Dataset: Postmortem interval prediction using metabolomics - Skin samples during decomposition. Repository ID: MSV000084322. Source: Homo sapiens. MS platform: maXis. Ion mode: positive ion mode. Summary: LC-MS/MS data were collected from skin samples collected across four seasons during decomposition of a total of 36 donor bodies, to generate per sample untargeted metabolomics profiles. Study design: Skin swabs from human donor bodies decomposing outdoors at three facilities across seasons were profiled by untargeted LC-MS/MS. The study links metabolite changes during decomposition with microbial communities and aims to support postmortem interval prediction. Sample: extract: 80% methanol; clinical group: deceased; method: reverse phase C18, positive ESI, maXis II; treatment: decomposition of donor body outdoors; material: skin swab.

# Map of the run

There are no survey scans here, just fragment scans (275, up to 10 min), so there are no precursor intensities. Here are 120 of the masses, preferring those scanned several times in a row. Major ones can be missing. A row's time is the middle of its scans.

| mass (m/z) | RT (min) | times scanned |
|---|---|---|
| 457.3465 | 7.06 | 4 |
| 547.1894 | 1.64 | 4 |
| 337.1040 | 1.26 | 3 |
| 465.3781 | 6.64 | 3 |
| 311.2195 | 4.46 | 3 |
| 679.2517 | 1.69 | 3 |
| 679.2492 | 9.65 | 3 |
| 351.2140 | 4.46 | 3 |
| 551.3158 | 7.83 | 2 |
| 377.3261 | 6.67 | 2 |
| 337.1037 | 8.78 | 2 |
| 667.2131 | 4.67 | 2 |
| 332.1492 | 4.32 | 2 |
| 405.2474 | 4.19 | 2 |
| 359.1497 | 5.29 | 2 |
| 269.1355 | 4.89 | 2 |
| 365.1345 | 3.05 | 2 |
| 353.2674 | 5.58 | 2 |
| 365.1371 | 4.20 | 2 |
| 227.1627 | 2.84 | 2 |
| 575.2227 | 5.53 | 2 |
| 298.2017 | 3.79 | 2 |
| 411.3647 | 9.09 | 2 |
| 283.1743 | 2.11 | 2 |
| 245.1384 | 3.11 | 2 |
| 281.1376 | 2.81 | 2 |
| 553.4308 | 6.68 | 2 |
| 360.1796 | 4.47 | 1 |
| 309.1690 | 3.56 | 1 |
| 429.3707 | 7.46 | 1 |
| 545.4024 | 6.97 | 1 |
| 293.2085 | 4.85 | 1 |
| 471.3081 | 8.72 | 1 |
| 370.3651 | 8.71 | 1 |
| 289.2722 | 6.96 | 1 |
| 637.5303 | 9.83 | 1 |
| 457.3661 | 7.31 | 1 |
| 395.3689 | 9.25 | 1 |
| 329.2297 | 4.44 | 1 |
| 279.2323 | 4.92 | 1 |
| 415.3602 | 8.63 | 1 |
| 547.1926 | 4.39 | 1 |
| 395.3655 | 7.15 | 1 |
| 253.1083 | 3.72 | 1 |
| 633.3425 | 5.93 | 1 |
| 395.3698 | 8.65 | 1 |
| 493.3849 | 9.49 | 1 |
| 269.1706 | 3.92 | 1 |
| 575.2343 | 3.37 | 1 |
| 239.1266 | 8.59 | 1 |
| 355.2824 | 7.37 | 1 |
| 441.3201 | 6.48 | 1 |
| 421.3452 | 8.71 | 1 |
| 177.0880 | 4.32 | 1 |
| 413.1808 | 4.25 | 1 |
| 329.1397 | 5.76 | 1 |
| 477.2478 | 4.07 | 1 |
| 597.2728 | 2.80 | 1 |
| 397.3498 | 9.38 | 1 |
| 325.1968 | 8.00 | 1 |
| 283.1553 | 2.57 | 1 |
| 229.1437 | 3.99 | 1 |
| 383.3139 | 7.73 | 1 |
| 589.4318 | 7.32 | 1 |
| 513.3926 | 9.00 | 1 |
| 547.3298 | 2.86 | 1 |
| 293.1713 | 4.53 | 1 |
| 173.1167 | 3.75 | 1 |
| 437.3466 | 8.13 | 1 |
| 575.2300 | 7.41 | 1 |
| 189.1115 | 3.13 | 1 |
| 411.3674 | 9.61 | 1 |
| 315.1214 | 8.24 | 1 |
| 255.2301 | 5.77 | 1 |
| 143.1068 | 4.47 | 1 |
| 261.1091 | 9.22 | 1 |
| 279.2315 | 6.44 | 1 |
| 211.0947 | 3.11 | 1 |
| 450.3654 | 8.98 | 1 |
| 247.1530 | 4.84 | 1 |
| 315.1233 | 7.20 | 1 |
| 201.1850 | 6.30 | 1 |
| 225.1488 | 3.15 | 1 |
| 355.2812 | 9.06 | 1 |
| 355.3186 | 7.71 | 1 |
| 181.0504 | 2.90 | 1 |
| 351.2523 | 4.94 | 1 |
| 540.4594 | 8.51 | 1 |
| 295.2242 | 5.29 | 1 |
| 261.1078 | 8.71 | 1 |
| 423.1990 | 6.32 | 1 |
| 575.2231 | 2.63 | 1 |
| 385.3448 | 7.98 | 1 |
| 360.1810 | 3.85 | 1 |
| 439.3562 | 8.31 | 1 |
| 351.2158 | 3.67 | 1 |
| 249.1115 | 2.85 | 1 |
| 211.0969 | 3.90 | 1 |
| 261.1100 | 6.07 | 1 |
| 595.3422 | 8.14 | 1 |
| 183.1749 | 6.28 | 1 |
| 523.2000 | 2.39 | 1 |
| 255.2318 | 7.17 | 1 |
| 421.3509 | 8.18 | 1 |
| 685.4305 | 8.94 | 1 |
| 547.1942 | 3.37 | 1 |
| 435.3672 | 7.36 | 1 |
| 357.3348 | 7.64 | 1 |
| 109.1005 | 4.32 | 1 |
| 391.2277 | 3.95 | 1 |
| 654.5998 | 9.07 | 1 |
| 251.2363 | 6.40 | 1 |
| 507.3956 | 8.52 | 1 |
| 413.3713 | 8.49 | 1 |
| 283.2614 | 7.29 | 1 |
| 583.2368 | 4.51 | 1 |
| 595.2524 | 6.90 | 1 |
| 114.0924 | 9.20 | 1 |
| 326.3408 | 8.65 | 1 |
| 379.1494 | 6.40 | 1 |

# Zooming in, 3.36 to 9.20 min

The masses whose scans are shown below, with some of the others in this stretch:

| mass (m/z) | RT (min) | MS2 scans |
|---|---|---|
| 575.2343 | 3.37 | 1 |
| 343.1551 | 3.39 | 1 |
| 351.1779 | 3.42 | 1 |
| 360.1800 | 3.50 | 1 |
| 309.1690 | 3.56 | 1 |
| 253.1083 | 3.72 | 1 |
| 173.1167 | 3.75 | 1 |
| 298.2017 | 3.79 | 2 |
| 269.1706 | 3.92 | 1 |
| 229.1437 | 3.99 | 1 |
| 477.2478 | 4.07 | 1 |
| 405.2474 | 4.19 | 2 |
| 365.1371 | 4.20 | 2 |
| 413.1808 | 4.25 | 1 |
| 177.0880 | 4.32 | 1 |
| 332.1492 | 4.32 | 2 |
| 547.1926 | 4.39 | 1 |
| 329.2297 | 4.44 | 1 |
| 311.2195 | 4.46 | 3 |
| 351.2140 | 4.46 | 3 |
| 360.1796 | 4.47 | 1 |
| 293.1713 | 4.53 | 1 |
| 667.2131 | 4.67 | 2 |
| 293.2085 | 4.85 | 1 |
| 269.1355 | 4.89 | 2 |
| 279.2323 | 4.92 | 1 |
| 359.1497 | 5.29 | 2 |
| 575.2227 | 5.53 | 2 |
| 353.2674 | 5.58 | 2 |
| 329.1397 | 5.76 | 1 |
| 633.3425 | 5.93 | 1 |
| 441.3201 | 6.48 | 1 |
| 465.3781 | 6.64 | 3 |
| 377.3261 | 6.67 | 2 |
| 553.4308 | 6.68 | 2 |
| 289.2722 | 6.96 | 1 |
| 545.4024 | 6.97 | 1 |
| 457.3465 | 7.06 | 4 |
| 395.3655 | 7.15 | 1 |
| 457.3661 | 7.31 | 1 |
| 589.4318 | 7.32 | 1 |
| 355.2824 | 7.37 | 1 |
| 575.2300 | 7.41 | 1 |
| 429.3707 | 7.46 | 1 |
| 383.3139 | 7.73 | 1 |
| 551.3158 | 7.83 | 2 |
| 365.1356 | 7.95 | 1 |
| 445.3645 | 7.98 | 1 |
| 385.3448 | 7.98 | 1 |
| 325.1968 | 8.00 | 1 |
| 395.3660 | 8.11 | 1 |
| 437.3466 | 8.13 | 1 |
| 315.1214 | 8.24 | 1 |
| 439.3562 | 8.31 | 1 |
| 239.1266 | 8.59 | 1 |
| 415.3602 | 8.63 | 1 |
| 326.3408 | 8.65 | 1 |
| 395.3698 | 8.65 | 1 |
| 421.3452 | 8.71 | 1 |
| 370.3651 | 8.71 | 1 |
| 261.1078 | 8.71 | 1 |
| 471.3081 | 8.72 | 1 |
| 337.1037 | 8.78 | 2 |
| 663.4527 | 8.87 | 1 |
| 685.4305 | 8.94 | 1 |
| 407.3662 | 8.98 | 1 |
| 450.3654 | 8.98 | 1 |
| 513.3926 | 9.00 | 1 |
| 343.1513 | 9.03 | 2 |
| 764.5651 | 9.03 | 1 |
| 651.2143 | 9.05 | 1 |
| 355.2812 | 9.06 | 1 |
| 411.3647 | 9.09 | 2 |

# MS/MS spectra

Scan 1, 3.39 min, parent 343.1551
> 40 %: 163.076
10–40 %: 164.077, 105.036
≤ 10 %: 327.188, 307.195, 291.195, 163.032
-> Tentatively Di(propylene glycol) dibenzoate, CC(COCC(C)OC(=O)c1ccccc1)OC(=O)c1ccccc1 (C20H22O5, [M+H]+). This scan alone may not settle the call. Confidence 0.50.
Assigned peaks: 163.076 = C10H11O2+
Ranked candidates for C20H22O5 [M+H]+: Di(propylene glycol) dibenzoate, CC(COCC(C)OC(=O)c1ccccc1)OC(=O)c1ccccc1 0.50 | 3-(3-benzoyloxypropoxy)propyl benzoate, O=C(OCCCOCCCOC(=O)c1ccccc1)c1ccccc1 0.06 | 2-(2-benzoyloxypropoxy)propyl benzoate, CC(COC(=O)c1ccccc1)OCC(C)OC(=O)c1ccccc1 0.05 | other 0.39

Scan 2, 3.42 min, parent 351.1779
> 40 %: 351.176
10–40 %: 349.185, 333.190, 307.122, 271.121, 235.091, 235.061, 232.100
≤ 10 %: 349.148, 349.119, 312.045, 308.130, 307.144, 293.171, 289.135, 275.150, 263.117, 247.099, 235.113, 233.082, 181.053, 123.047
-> Tentative composition C17H28NaO6+. This spectrum alone may not be enough to confirm it.

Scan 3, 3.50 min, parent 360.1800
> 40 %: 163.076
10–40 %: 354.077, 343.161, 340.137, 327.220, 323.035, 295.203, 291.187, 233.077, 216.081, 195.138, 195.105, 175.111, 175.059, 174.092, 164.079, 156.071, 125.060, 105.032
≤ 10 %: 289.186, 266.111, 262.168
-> Tentatively Di(propylene glycol) dibenzoate, CC(COCC(C)OC(=O)c1ccccc1)OC(=O)c1ccccc1 or a related isomer (C20H22O5, [M+NH4]+). Confidence 0.64. Likely class: Benzene and substituted derivatives. This scan alone may not settle the call.
Assigned peaks: 105.032 = C7H5O+ | 125.060 = C7H9O2+ | 163.076 = C10H11O2+ | 174.092 = C11H12NO+ | 175.059 = C7H11O5+ | 175.111 = C12H15O+ | 195.138 = C12H19O2+
Ranked candidates for C20H22O5 [M+NH4]+: Di(propylene glycol) dibenzoate, CC(COCC(C)OC(=O)c1ccccc1)OC(=O)c1ccccc1 0.28 | 2-(2-benzoyloxypropoxy)propyl benzoate, CC(COC(=O)c1ccccc1)OCC(C)OC(=O)c1ccccc1 0.11 | 3-(3-benzoyloxypropoxy)propyl benzoate, O=C(OCCCOCCCOC(=O)c1ccccc1)c1ccccc1 0.08 | 2-(1-benzoyloxypropan-2-yloxy)propyl benzoate, CC(COC(=O)c1ccccc1)OC(C)COC(=O)c1ccccc1 0.06 | other 0.47

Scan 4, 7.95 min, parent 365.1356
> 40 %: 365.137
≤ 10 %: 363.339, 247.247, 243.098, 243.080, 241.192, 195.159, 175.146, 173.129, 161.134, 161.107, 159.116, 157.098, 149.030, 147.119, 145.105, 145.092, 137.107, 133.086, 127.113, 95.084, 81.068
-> Composition C20H22NaO5+; not identified further. Another ion of the same compound would help confirm this.

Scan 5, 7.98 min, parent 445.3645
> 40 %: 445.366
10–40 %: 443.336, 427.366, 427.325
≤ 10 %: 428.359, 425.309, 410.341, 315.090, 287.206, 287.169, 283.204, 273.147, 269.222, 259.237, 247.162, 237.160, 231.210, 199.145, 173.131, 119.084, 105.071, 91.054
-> Tentative composition C29H49O3+. This scan alone may not settle the call.

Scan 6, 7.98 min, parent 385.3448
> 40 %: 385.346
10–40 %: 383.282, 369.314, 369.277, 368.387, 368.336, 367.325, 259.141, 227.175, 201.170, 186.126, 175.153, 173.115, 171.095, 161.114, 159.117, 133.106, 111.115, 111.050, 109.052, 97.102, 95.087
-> Tentative composition C27H45O+. This scan alone may not settle the call. Much of the strong signal is not assigned to this ion.

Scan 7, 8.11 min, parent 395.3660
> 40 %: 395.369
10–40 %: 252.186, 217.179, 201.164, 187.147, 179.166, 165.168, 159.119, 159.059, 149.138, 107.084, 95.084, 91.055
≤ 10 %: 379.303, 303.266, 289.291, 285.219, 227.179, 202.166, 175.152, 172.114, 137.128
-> Tentative composition C29H47+. This spectrum alone may not be enough to confirm it.

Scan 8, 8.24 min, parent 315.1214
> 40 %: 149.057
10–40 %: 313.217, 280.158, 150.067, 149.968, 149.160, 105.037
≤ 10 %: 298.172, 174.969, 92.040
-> Composition C18H19O5+; not identified further. This scan alone may not settle the call. Much of the strong signal is not assigned to this ion.

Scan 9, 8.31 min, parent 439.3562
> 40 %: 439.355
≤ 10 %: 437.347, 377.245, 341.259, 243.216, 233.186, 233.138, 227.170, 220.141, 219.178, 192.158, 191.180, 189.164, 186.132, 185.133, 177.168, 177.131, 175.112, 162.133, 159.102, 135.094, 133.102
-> Tentative composition C30H47O2+. This scan alone may not settle the call.

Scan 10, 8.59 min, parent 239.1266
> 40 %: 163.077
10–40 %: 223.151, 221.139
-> Composition C13H19O4+; not identified further. This scan alone may not settle the call. Much of the strong signal is not assigned to this ion.

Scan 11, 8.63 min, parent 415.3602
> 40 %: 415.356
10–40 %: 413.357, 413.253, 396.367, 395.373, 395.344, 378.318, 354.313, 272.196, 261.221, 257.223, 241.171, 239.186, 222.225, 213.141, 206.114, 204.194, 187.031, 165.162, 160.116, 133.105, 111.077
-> Tentative composition C28H47O2+. This scan alone may not settle the call. Much of the strong signal is not assigned to this ion.

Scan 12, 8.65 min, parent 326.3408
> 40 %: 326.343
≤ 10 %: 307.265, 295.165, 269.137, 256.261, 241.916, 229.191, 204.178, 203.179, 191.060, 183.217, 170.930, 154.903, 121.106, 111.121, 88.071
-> Composition C21H44NO+; not identified further. This scan alone may not settle the call.

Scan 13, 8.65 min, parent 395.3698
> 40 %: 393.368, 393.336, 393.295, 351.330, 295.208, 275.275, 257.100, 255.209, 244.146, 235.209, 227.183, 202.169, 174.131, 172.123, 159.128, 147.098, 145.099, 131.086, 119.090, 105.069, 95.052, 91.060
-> Tentative composition C29H47+. This scan alone may not settle the call.

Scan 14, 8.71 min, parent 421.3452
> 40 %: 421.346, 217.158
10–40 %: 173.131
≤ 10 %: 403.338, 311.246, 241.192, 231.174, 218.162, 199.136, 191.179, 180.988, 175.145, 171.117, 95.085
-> Tentative composition C30H45O+. Confidence 0.59.
Assigned peaks: 95.085 = C7H11+ | 171.117 = C13H15+ | 173.131 = C13H17+ | 191.179 = C14H23+ | 217.158 = C15H21O+ | 231.174 = C16H23O+ | 403.338 = C30H43+ loss of H2O | 421.346 = precursor

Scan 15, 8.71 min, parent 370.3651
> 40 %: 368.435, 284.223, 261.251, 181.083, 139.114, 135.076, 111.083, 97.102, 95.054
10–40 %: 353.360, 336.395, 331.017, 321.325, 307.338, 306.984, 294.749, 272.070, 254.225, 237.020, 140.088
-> Small ions: 139.114 C9H15O+, 97.102 C7H13+.

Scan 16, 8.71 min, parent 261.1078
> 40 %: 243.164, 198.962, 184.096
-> Tentative composition C13H18NaO4+. Another ion of the same compound would help confirm this.

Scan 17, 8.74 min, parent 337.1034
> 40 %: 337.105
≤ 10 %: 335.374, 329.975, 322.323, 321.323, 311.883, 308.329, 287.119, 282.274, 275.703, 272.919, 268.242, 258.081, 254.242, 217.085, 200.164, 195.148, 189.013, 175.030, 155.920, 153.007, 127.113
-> Tentative composition C18H18NaO5+. Another ion of the same compound would help confirm this.

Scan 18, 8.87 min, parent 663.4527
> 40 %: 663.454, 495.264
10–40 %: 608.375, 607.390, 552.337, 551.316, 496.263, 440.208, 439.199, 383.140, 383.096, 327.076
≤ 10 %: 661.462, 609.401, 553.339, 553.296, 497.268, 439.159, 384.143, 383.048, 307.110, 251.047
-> Tentatively Tris(2,4-di-tert-butylphenyl)phosphate, CC(C)(C)c1ccc(OP(=O)(Oc2ccc(C(C)(C)C)cc2C(C)(C)C)Oc2ccc(C(C)(C)C)cc2C(C)(C)C)c(C(C)(C)C)c1 or a related isomer (C42H63O4P, [M+H]+). This scan alone may not settle the call. Confidence 0.67.
Assigned peaks: 327.076 = C18H16O4P+ | 383.140 = C22H24O4P+ | 439.199 = C26H32O4P+ | 495.264 = C30H40O4P+ | 607.390 = C38H56O4P+ loss of C4H8 | 609.401 = C38H58O4P+ loss of C4H6 | 663.454 = precursor
Ranked candidates for C42H63O4P [M+H]+: Tris(2,4-di-tert-butylphenyl)phosphate, CC(C)(C)c1ccc(OP(=O)(Oc2ccc(C(C)(C)C)cc2C(C)(C)C)Oc2ccc(C(C)(C)C)cc2C(C)(C)C)c(C(C)(C)C)c1 0.40 | tris(2,6-ditert-butylphenyl) phosphate, CC(C)(C)c1cccc(C(C)(C)C)c1OP(=O)(Oc1c(C(C)(C)C)cccc1C(C)(C)C)Oc1c(C(C)(C)C)cccc1C(C)(C)C 0.05 | tris(3,4-ditert-butylphenyl) phosphate, CC(C)(C)c1ccc(OP(=O)(Oc2ccc(C(C)(C)C)c(C(C)(C)C)c2)Oc2ccc(C(C)(C)C)c(C(C)(C)C)c2)cc1C(C)(C)C 0.04 | tris(3,5-ditert-butylphenyl) phosphate, CC(C)(C)c1cc(OP(=O)(Oc2cc(C(C)(C)C)cc(C(C)(C)C)c2)Oc2cc(C(C)(C)C)cc(C(C)(C)C)c2)cc(C(C)(C)C)c1 0.04 | other 0.47

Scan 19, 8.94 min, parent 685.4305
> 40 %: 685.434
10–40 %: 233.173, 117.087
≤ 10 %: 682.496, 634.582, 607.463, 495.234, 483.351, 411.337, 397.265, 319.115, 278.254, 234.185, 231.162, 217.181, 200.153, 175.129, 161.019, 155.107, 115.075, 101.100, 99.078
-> Appears at about the same time as scan 18, and the two masses fit one molecule, C42H63O4P, as [M+H]+ there and [M+Na]+ here. So this ion is probably C42H63NaO4P+.

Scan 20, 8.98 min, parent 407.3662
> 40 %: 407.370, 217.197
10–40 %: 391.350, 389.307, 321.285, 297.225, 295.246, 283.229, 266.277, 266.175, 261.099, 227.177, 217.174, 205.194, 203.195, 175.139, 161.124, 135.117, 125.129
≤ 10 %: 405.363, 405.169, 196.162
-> Tentative composition C30H47+. This scan alone may not settle the call. Much of the strong signal is not assigned to this ion.

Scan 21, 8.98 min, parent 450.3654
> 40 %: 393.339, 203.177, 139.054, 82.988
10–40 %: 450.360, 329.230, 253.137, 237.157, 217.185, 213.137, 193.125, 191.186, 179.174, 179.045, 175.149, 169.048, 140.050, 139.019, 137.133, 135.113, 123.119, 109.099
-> Small ions: 137.133 C10H17+.

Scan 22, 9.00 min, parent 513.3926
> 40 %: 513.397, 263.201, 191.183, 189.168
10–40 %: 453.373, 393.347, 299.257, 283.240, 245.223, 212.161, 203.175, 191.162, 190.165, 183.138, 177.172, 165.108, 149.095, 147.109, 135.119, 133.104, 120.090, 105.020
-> Tentative composition C33H53O4+. Much of the strong signal is not assigned to this ion.

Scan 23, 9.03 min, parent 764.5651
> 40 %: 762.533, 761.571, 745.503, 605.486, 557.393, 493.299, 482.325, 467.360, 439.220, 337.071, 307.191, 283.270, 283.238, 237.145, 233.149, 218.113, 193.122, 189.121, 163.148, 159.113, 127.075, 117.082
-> Tentative composition C42H79NNaO9+. Confidence 0.88. Likely class: Sphingolipids. Another ion of the same compound would help confirm this.
Assigned peaks: 127.075 = C7H11O2+ | 163.148 = C12H19+ | 218.113 = C11H17NNaO2+ | 233.149 = C13H22NaO2+ | 237.145 = C12H22NaO3+ | 467.360 = C24H51O8+

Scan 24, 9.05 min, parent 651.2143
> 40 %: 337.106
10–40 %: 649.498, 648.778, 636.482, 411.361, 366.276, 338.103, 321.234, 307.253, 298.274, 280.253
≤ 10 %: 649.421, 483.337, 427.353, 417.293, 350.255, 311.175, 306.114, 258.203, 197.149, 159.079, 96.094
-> Composition C36H36NaO10+; not identified further. This scan alone may not settle the call. Confidence 0.93.

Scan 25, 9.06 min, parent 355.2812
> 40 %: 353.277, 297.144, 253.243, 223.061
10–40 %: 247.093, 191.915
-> Tentative composition C21H39O4+. This scan alone may not settle the call.

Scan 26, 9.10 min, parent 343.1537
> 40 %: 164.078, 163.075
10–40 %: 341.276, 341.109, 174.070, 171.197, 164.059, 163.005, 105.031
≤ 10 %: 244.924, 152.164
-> [M+H]+ of C20H22O5, probably Di(propylene glycol) dibenzoate, CC(COCC(C)OC(=O)c1ccccc1)OC(=O)c1ccccc1. Much of the strong signal is not assigned to this ion.

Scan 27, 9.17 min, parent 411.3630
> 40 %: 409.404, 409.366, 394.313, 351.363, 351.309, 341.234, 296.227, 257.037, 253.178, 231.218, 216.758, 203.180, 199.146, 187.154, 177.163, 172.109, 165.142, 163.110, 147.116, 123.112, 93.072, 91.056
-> Tentative composition C29H47O+. This scan alone may not settle the call.

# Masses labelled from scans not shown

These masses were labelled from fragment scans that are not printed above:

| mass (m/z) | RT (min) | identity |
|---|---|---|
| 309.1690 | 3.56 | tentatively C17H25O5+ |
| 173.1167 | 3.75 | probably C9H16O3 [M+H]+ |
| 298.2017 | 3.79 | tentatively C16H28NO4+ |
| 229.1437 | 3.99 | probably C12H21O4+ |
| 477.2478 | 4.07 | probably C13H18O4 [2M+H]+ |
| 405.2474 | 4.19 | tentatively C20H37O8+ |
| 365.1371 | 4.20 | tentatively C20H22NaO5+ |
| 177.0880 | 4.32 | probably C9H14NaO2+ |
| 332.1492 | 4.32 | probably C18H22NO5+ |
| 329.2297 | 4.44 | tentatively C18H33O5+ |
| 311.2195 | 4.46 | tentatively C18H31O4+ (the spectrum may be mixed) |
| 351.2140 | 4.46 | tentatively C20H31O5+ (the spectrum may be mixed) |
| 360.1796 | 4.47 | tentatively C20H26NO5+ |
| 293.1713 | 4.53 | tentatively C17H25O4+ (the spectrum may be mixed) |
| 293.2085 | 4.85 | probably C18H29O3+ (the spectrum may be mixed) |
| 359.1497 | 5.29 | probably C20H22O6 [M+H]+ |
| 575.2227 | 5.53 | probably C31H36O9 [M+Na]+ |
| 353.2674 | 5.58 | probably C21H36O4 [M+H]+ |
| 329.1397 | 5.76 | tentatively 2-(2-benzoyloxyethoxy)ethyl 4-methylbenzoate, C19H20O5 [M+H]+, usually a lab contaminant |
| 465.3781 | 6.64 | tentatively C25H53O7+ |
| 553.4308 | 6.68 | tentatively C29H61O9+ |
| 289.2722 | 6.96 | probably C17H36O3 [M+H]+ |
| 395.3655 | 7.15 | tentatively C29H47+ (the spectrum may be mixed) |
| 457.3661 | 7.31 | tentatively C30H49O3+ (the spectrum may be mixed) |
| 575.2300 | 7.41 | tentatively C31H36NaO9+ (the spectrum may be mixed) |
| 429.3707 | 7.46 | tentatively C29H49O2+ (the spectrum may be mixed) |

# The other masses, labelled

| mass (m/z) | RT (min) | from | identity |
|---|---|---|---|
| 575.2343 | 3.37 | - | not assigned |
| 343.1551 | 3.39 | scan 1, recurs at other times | tentatively Di(propylene glycol) dibenzoate, C20H22O5 [M+H]+, usually a lab contaminant (perhaps background, or a peak's tail) |
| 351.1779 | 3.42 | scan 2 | tentatively C17H28NaO6+ |
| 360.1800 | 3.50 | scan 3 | tentatively Di(propylene glycol) dibenzoate or an isomer, C20H22O5 [M+NH4]+, usually a lab contaminant |
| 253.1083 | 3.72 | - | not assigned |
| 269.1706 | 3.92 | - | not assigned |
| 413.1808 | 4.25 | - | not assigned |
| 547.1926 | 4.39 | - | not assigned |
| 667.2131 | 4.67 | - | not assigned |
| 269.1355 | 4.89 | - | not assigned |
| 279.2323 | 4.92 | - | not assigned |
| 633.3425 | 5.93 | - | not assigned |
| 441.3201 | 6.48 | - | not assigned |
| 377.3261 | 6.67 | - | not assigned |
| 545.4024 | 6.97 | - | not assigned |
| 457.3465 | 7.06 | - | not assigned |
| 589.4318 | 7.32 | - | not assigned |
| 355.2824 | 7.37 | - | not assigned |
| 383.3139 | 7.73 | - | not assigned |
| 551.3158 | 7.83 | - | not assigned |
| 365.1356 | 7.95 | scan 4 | probably C20H22NaO5+ |
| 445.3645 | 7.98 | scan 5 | tentatively C29H49O3+ |
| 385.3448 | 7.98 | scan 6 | tentatively C27H45O+ (the spectrum may be mixed) |
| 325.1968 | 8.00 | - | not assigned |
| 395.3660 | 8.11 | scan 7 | tentatively C29H47+ |
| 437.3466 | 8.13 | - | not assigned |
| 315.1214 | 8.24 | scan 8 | probably C18H19O5+ (the spectrum may be mixed) |
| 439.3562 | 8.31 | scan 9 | tentatively C30H47O2+ |
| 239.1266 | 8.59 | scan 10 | probably C13H19O4+ (the spectrum may be mixed) |
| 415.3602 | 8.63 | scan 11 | tentatively C28H47O2+ (the spectrum may be mixed) |
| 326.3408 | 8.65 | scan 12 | probably C21H44NO+ |
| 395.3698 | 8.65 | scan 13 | tentatively C29H47+ |
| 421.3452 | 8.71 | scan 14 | tentatively C30H45O+ |
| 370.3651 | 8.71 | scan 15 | not assigned |
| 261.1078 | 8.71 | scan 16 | tentatively C13H18NaO4+ |
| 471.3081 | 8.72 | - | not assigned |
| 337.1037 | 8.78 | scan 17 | tentatively C18H18NaO5+ |
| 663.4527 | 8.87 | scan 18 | tentatively Tris(2,4-di-tert-butylphenyl)phosphate or an isomer, C42H63O4P [M+H]+, usually a lab contaminant |
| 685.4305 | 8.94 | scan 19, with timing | probably [M+Na]+ of the molecule that gives 663.4527 (tentatively Tris(2,4-di-tert-butylphenyl)phosphate or an isomer), usually a lab contaminant |
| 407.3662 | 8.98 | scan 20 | tentatively C30H47+ (the spectrum may be mixed) |
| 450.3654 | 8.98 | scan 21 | not assigned |
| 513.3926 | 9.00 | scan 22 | tentatively C33H53O4+ (the spectrum may be mixed) |
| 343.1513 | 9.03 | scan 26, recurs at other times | likely Di(propylene glycol) dibenzoate, C20H22O5 [M+H]+ (the spectrum may be mixed), usually a lab contaminant (perhaps background, or a peak's tail) |
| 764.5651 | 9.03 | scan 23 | tentatively C42H79NNaO9+ |
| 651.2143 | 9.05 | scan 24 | probably C36H36NaO10+ |
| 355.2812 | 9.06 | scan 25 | tentatively C21H39O4+ |
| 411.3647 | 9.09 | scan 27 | tentatively C29H47O+ |

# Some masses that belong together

- At 8.87 min, 2 masses probably come from one molecule, tentatively Tris(2,4-di-tert-butylphenyl)phosphate or an isomer (C42H63O4P), usually a lab contaminant: 663.4527 [M+H]+ and 685.4305 [M+Na]+.